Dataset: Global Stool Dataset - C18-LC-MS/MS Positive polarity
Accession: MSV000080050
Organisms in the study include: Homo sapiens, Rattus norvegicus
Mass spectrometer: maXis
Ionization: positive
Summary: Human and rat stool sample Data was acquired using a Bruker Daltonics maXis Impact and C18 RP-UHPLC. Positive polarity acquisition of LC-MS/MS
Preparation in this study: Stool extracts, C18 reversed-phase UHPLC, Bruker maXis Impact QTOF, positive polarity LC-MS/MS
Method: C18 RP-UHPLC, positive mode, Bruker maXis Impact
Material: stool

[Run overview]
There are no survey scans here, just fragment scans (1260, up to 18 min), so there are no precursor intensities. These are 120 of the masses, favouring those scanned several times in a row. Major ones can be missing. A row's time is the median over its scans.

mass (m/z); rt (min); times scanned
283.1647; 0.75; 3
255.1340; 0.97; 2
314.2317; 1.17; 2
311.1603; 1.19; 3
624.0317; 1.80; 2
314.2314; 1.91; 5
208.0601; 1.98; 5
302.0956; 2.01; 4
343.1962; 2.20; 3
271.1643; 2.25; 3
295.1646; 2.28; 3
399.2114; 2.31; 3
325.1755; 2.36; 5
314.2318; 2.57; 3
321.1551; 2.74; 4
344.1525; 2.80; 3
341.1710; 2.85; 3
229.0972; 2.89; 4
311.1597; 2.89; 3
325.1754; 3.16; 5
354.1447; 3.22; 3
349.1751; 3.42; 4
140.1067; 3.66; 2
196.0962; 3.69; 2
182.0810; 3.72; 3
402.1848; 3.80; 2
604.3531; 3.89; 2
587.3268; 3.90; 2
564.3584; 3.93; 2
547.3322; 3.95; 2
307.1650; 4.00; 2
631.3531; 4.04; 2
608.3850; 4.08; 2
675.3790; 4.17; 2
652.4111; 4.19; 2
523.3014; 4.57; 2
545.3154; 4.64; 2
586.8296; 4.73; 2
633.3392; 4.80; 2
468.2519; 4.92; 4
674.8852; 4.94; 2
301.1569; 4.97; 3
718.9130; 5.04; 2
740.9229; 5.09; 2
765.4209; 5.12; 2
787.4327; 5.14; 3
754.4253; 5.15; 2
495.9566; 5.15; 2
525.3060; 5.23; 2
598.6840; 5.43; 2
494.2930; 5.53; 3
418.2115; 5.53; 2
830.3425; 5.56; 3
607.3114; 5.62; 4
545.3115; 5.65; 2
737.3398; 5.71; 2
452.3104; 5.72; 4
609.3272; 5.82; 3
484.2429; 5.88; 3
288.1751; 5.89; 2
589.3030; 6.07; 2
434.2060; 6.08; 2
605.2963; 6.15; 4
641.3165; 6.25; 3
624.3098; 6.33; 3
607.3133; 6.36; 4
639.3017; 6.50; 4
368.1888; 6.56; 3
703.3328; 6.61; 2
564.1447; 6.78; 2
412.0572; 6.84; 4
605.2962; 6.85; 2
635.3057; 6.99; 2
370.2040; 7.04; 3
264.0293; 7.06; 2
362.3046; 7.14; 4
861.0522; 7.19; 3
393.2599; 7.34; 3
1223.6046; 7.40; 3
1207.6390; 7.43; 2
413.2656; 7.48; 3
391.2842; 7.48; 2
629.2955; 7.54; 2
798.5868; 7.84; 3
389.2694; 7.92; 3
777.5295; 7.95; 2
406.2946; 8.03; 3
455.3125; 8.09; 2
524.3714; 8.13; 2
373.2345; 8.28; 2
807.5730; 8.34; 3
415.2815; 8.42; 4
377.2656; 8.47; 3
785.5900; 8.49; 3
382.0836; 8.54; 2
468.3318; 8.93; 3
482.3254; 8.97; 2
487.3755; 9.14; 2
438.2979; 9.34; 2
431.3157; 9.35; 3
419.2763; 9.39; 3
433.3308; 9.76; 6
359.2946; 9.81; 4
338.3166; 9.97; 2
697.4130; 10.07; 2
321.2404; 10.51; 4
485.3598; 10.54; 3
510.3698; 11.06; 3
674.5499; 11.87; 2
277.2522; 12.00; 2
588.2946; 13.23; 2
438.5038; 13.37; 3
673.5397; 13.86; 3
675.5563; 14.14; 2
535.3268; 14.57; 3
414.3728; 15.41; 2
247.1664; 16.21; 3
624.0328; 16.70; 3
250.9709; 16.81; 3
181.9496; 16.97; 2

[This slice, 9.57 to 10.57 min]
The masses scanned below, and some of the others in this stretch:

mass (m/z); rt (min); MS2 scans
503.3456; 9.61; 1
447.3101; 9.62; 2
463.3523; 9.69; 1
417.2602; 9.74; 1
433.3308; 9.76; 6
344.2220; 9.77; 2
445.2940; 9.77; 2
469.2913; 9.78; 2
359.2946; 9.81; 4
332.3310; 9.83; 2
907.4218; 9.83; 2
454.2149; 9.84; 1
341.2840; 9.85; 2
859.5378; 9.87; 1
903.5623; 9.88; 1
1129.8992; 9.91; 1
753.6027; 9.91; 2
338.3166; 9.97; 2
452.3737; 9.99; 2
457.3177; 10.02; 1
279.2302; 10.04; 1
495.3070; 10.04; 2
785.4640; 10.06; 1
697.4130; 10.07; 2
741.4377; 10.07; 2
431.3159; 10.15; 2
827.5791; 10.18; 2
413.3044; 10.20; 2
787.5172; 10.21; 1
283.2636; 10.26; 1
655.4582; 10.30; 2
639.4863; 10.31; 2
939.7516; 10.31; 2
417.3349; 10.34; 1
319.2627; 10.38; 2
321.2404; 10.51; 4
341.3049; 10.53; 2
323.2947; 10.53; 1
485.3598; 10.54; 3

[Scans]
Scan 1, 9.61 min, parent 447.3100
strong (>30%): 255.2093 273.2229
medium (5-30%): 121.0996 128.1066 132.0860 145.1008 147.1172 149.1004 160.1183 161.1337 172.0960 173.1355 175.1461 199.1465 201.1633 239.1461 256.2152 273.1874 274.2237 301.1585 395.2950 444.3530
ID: The ion is C27H43O5+.

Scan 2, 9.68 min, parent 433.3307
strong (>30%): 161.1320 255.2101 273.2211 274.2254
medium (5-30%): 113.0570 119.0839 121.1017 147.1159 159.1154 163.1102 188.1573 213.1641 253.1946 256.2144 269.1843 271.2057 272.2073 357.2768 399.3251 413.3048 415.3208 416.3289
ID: C27H45O4+; most likely C27H44O4 as [M+H]+. No structure assigned.
Peaks:
- 415.3208 C27H43O3+ (loss of H2O)
- 357.2768 C24H37O2+ (loss of C3H8O2)
- 273.2211 C19H29O+ (loss of C8H16O3)
- 271.2057 C19H27O+ (loss of C8H18O3)
- 255.2101 C19H27+ (loss of C8H18O4)
- 213.1641 C16H21+
- 161.1320 C12H17+
- 147.1159 C11H15+
- 121.1017 C9H13+

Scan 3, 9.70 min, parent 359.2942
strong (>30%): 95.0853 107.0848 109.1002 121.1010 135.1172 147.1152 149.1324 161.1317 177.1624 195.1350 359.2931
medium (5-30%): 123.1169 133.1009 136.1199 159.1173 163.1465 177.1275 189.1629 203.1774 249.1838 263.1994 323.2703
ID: The ion is C24H39O2+.
Peaks:
- 359.2931 C24H39O2+ precursor
- 263.1994 C17H27O2+ (loss of C7H12)
- 249.1838 C16H25O2+ (loss of C8H14)
- 189.1629 C14H21+ (loss of C10H18O2)
- 177.1624 C13H21+ (loss of C11H18O2)
- 177.1275 C12H17O+ (loss of C12H22O)
- 161.1317 C12H17+ (loss of C12H22O2)
- 159.1173 C12H15+
- 149.1324 C11H17+
- 135.1172 C10H15+
- 133.1009 C10H13+
- 123.1169 C9H15+
- 121.1010 C9H13+
- 109.1002 C8H13+
- 107.0848 C8H11+
- 95.0853 C7H11+

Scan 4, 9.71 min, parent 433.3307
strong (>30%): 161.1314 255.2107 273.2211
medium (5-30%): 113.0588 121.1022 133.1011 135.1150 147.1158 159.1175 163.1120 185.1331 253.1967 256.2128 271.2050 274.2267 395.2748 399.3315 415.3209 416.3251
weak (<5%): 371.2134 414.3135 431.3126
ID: C27H45O4+; most likely C27H44O4 as [M+H]+. No structure assigned.
Peaks:
- 415.3209 C27H43O3+ (loss of H2O)
- 273.2211 C19H29O+ (loss of C8H16O3)
- 271.2050 C19H27O+ (loss of C8H18O3)
- 255.2107 C19H27+ (loss of C8H18O4)
- 163.1120 C11H15O+
- 161.1314 C12H17+
- 147.1158 C11H15+
- 133.1011 C10H13+
- 113.0588 C6H9O2+

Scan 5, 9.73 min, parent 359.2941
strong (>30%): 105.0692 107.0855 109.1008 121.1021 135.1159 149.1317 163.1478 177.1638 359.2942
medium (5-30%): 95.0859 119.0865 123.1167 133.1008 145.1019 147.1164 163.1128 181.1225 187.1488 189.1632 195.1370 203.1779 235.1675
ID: [M+H-H2O]+ of C24H40O3; a weak lead is Lithocholic acid, CC(CCC(=O)O)C1CCC2C3CCC4CC(O)CCC4(C)C3CCC12C or something close to it. Class: Steroids and steroid derivatives.
Peaks:
- 359.2942 C24H39O2+ precursor
- 195.1370 C12H19O2+ (loss of C12H20)
- 189.1632 C14H21+ (loss of C10H18O2)
- 181.1225 C11H17O2+ (loss of C13H22)
- 177.1638 C13H21+ (loss of C11H18O2)
- 163.1478 C12H19+ (loss of C12H20O2)
- 149.1317 C11H17+
- 147.1164 C11H15+
- 135.1159 C10H15+
- 133.1008 C10H13+
- 123.1167 C9H15+
- 109.1008 C8H13+
- 107.0855 C8H11+
- 105.0692 C8H9+
- 95.0859 C7H11+
Candidates for C24H40O3 [M+H-H2O]+, with the chance of each:
- 0.41 Lithocholic acid, CC(CCC(=O)O)C1CCC2C3CCC4CC(O)CCC4(C)C3CCC12C
- 0.04 CC(CCC(=O)O)C1CCC2C3CCC4CCCC(O)C4(C)C3CCC12C
- 0.03 CC(CCC1CCC2C3CCC4CC(O)CCC4(C)C3CCC12C)C(=O)O
- 0.52 something else

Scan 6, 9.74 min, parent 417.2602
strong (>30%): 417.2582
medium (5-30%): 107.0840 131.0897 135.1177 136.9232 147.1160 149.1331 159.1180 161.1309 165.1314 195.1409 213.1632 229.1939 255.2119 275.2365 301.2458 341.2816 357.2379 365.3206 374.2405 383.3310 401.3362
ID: Best ion formula, uncertain: C23H38NaO5+. Another ion of the same compound would help confirm this.

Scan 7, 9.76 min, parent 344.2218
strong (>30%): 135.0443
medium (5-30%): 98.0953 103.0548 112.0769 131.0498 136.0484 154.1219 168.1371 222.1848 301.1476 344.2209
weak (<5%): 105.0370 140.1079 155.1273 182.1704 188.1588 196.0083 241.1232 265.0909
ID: [M+H]+ of C21H29NO3; a weak lead is Piperolein B, O=C(CCCCCCC=Cc1ccc2c(c1)OCO2)N1CCCCC1 or something close to it. Class: Benzodioxoles.
Peaks:
- 344.2209 C21H30NO3+ precursor
- 222.1848 C14H24NO+ (loss of C7H6O2)
- 168.1371 C10H18NO+ (loss of C11H12O2)
- 154.1219 C9H16NO+ (loss of C12H14O2)
- 135.0443 C8H7O2+
- 103.0548 C8H7+
- 98.0953 C6H12N+
Candidates for C21H29NO3 [M+H]+, with the chance of each:
- 0.45 Piperolein B, O=C(CCCCCCC=Cc1ccc2c(c1)OCO2)N1CCCCC1
- 0.55 something else

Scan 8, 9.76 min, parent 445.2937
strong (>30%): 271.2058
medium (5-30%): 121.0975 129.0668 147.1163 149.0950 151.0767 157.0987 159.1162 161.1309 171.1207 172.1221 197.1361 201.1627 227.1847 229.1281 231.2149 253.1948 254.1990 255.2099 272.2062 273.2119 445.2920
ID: C27H41O5+; most likely C27H40O5 as [M+H]+. No structure assigned. Class: Steroids and steroid derivatives.
Peaks:
- 445.2920 C27H41O5+ precursor
- 271.2058 C19H27O+ (loss of C8H14O4)
- 255.2099 C19H27+ (loss of C8H14O5)
- 253.1948 C19H25+ (loss of C8H16O5)
- 201.1627 C15H21+
- 159.1162 C12H15+
- 149.0950 C10H13O+
- 147.1163 C11H15+
Candidates for C27H40O5 [M+H]+, with the chance of each:
- 0.22 CC12CCC3C(CC=C4CC(OC(=O)CCCCCCC(=O)O)CCC43C)C1CCC2=O
- 0.05 CC1C2C(CC3C4CC=C5CC(O)CCC5(C)C4CCC32C)OC12CCC(C(=O)O)CO2 (in silico)
- 0.73 something else

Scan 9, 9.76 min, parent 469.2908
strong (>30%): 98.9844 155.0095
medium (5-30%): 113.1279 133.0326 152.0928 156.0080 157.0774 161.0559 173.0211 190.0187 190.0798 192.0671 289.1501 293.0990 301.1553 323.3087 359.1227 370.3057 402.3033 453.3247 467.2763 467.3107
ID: Tentatively the lipid LPG O-16:1 (C22H45O8P, [M+H]+). A better scan would help confirm this.
Peaks:
- 173.0211 C3H10O6P+
- 155.0095 C3H8O5P+
- 98.9844 H4O4P+

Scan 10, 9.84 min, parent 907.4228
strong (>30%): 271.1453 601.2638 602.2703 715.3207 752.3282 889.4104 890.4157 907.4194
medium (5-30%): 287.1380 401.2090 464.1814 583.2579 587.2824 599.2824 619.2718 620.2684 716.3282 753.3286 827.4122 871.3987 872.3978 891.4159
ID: Precursor loses H2O to 889.4104, 2 H2O to 871.3987.

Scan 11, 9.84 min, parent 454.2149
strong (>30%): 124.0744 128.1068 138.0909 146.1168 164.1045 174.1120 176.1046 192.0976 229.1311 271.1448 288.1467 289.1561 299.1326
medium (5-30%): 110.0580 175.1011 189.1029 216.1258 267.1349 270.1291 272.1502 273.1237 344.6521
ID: By mass alone: 174.1120 C8H16NO3+, 138.0909 C8H12NO+, 128.1068 C7H14NO+.

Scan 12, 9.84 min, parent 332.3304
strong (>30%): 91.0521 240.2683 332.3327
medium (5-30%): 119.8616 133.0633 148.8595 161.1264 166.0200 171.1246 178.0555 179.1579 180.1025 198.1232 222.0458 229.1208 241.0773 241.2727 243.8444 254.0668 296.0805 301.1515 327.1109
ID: Best ion formula, uncertain: C23H42N+. Some main peaks are unassigned, so the spectrum may be mixed.

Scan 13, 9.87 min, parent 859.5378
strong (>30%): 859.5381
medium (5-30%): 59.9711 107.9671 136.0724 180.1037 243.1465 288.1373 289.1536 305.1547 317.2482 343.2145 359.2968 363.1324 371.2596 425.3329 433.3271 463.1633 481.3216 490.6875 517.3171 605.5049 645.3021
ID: Best ion formula, uncertain: C43H80NaO15+. Another ion of the same compound would help confirm this.

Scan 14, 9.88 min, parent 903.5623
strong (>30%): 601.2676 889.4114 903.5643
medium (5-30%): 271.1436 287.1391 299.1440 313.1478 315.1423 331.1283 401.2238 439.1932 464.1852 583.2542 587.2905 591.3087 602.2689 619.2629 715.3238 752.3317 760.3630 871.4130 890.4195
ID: No confident match or formula.

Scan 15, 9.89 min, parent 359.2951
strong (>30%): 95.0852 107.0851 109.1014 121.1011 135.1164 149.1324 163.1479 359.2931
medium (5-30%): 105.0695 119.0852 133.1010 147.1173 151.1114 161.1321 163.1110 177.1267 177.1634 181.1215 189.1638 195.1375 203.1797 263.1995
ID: The ion is C24H39O2+. Class: Steroids and steroid derivatives.
Peaks:
- 359.2931 C24H39O2+ precursor
- 263.1995 C17H27O2+ (loss of C7H12)
- 203.1797 C15H23+ (loss of C9H16O2)
- 195.1375 C12H19O2+ (loss of C12H20)
- 189.1638 C14H21+ (loss of C10H18O2)
- 181.1215 C11H17O2+ (loss of C13H22)
- 177.1634 C13H21+ (loss of C11H18O2)
- 177.1267 C12H17O+ (loss of C12H22O)
- 163.1479 C12H19+ (loss of C12H20O2)
- 163.1110 C11H15O+ (loss of C13H24O)
- 161.1321 C12H17+ (loss of C12H22O2)
- 151.1114 C10H15O+
- 149.1324 C11H17+
- 147.1173 C11H15+
- 135.1164 C10H15+
- 133.1010 C10H13+
- 121.1011 C9H13+
- 119.0852 C9H11+
- 109.1014 C8H13+
- 107.0851 C8H11+
- 105.0695 C8H9+
- 95.0852 C7H11+

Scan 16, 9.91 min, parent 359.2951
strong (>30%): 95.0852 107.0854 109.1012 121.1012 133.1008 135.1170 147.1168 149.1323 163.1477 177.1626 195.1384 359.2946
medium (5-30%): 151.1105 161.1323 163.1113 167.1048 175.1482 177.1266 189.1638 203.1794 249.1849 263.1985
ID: The ion is C24H39O2+. Class: Steroids and steroid derivatives.
Peaks:
- 359.2946 C24H39O2+ precursor
- 249.1849 C16H25O2+ (loss of C8H14)
- 203.1794 C15H23+ (loss of C9H16O2)
- 195.1384 C12H19O2+ (loss of C12H20)
- 189.1638 C14H21+ (loss of C10H18O2)
- 177.1626 C13H21+ (loss of C11H18O2)
- 177.1266 C12H17O+ (loss of C12H22O)
- 175.1482 C13H19+ (loss of C11H20O2)
- 163.1477 C12H19+ (loss of C12H20O2)
- 163.1113 C11H15O+ (loss of C13H24O)
- 161.1323 C12H17+ (loss of C12H22O2)
- 151.1105 C10H15O+
- 149.1323 C11H17+
- 147.1168 C11H15+
- 135.1170 C10H15+
- 133.1008 C10H13+
- 121.1012 C9H13+
- 109.1012 C8H13+
- 107.0854 C8H11+
- 95.0852 C7H11+

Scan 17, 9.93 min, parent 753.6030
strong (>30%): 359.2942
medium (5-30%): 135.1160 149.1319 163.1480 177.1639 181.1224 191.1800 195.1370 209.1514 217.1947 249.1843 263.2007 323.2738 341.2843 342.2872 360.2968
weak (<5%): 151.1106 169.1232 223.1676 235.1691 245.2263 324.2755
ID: The ion is C48H81O6+.
Peaks:
- 359.2942 C24H39O2+
- 341.2843 C24H37O+
- 323.2738 C24H35+
- 263.2007 C17H27O2+
- 249.1843 C16H25O2+
- 245.2263 C18H29+
- 235.1691 C15H23O2+
- 217.1947 C16H25+
- 195.1370 C12H19O2+
- 181.1224 C11H17O2+
- 177.1639 C13H21+
- 163.1480 C12H19+
- 151.1106 C10H15O+
- 149.1319 C11H17+
- 135.1160 C10H15+

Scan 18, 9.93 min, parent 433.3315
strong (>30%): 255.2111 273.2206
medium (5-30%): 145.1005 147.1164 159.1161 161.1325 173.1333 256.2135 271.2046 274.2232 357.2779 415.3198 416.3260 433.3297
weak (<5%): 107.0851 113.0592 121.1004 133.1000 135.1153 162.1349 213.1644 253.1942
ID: The ion is C27H45O4+.
Peaks:
- 433.3297 C27H45O4+ precursor
- 415.3198 C27H43O3+ (loss of H2O)
- 357.2779 C24H37O2+ (loss of C3H8O2)
- 273.2206 C19H29O+ (loss of C8H16O3)
- 271.2046 C19H27O+ (loss of C8H18O3)
- 255.2111 C19H27+ (loss of C8H18O4)
- 161.1325 C12H17+
- 159.1161 C12H15+
- 147.1164 C11H15+
- 145.1005 C11H13+
- 121.1004 C9H13+
- 113.0592 C6H9O2+

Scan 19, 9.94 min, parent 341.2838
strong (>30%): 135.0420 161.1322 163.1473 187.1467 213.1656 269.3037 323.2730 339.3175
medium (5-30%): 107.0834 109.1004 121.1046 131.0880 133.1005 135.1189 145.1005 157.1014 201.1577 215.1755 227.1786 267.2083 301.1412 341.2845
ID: Best ion formula, uncertain: C24H37O+. Some main peaks are unassigned, so the spectrum may be mixed.

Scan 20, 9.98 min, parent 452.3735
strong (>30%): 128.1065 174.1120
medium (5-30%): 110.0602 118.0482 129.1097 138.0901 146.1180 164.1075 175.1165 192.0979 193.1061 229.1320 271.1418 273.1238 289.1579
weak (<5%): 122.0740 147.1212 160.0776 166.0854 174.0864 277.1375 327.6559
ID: Best ion formula, uncertain: C27H50NO4+.
Peaks:
- 174.1120 C8H16NO3+
- 166.0854 C9H12NO2+
- 164.1075 C10H14NO+
- 146.1180 C7H16NO2+
- 138.0901 C8H12NO+
- 128.1065 C7H14NO+
- 110.0602 C6H8NO+

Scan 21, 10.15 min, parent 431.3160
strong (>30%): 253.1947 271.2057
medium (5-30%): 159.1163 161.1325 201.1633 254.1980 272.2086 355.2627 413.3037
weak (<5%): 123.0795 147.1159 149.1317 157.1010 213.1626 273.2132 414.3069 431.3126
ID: C27H43O4+; most likely C27H42O4 as [M+H]+. No structure assigned. Class: Steroids and steroid derivatives.
Peaks:
- 431.3126 C27H43O4+ precursor
- 413.3037 C27H41O3+ (loss of H2O)
- 355.2627 C24H35O2+ (loss of C3H8O2)
- 271.2057 C19H27O+ (loss of C8H16O3)
- 253.1947 C19H25+ (loss of C8H18O4)
- 201.1633 C15H21+
- 161.1325 C12H17+
- 159.1163 C12H15+
- 147.1159 C11H15+

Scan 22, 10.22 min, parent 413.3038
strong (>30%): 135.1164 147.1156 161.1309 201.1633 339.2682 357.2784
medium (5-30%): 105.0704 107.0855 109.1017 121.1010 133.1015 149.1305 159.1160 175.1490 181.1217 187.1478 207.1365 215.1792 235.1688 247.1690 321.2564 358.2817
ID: Best ion formula, uncertain: C27H41O3+.
Peaks:
- 357.2784 C24H37O2+ (loss of C3H4O)
- 339.2682 C24H35O+ (loss of C3H6O2)
- 321.2564 C24H33+ (loss of C3H8O3)
- 247.1690 C16H23O2+ (loss of C11H18O)
- 235.1688 C15H23O2+ (loss of C12H18O)
- 215.1792 C16H23+ (loss of C11H18O3)
- 207.1365 C13H19O2+
- 201.1633 C15H21+
- 187.1478 C14H19+
- 181.1217 C11H17O2+
- 159.1160 C12H15+
- 147.1156 C11H15+
- 135.1164 C10H15+
- 133.1015 C10H13+
- 121.1010 C9H13+
- 109.1017 C8H13+
- 107.0855 C8H11+
- 105.0704 C8H9+

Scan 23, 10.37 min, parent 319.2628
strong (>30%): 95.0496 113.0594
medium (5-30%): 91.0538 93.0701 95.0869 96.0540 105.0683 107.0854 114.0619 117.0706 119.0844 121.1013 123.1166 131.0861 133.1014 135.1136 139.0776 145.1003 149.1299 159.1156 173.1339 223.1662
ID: The ion is C21H35O2+.
Peaks:
- 159.1156 C12H15+ (loss of C9H20O2)
- 145.1003 C11H13+ (loss of C10H22O2)
- 133.1014 C10H13+ (loss of C11H22O2)
- 131.0861 C10H11+ (loss of C11H24O2)
- 123.1166 C9H15+ (loss of C12H20O2)
- 121.1013 C9H13+ (loss of C12H22O2)
- 119.0844 C9H11+
- 113.0594 C6H9O2+
- 107.0854 C8H11+
- 95.0496 C6H7O+
- 93.0701 C7H9+
- 91.0538 C7H7+

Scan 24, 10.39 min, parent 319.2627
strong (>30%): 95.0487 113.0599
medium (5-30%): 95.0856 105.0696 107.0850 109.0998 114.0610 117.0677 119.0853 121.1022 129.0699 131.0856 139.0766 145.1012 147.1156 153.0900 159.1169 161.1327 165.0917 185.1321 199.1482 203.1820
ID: The ion is C21H35O2+.
Peaks:
- 161.1327 C12H17+ (loss of C9H18O2)
- 159.1169 C12H15+ (loss of C9H20O2)
- 153.0900 C9H13O2+ (loss of C12H22)
- 147.1156 C11H15+ (loss of C10H20O2)
- 145.1012 C11H13+ (loss of C10H22O2)
- 131.0856 C10H11+ (loss of C11H24O2)
- 129.0699 C10H9+
- 119.0853 C9H11+
- 113.0599 C6H9O2+
- 107.0850 C8H11+
- 105.0696 C8H9+
- 95.0856 C7H11+
- 95.0487 C6H7O+

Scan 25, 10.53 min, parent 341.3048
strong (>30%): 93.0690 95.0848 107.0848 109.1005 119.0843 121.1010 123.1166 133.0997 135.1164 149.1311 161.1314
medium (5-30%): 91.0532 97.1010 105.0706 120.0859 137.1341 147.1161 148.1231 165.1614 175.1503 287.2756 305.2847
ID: The ion is C21H41O3+. Another ion of the same compound would help confirm this.
Peaks:
- 161.1314 C12H17+
- 149.1311 C11H17+
- 147.1161 C11H15+
- 135.1164 C10H15+
- 123.1166 C9H15+
- 121.1010 C9H13+
- 119.0843 C9H11+
- 109.1005 C8H13+
- 107.0848 C8H11+
- 97.1010 C7H13+
- 95.0848 C7H11+
- 93.0690 C7H9+
- 91.0532 C7H7+

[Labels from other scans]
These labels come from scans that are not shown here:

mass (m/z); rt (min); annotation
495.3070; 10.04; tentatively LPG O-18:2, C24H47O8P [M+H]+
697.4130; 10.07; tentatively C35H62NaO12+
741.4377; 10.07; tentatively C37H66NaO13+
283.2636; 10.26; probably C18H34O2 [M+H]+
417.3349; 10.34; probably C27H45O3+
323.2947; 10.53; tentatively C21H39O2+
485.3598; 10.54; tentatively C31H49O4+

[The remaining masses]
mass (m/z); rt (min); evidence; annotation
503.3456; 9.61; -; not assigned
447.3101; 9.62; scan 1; probably C27H43O5+
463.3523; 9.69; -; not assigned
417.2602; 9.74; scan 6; tentatively C23H38NaO5+
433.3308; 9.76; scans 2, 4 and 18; probably C27H44O4 [M+H]+
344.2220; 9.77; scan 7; tentatively Piperolein B or an isomer, C21H29NO3 [M+H]+
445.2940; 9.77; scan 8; probably C27H40O5 [M+H]+
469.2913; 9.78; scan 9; tentatively LPG O-16:1, C22H45O8P [M+H]+
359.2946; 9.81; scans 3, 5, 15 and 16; tentatively Lithocholic acid or an isomer, C24H40O3 [M+H-H2O]+
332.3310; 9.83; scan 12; tentatively C23H42N+ (the spectrum may be mixed)
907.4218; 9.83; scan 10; not assigned
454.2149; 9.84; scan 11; not assigned
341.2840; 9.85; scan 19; tentatively C24H37O+ (the spectrum may be mixed)
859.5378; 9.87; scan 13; tentatively C43H80NaO15+
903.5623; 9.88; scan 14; not assigned
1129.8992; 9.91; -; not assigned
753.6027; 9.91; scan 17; C48H81O6+
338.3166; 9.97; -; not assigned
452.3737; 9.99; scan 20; tentatively C27H50NO4+
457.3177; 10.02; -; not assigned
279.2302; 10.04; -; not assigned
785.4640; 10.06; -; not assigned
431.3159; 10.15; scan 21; probably C27H42O4 [M+H]+
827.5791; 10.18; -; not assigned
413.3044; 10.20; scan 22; tentatively C27H41O3+
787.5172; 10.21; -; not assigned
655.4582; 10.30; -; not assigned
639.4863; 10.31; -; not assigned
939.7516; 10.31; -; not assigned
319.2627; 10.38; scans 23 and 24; C21H35O2+
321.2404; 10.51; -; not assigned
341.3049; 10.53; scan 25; probably C21H41O3+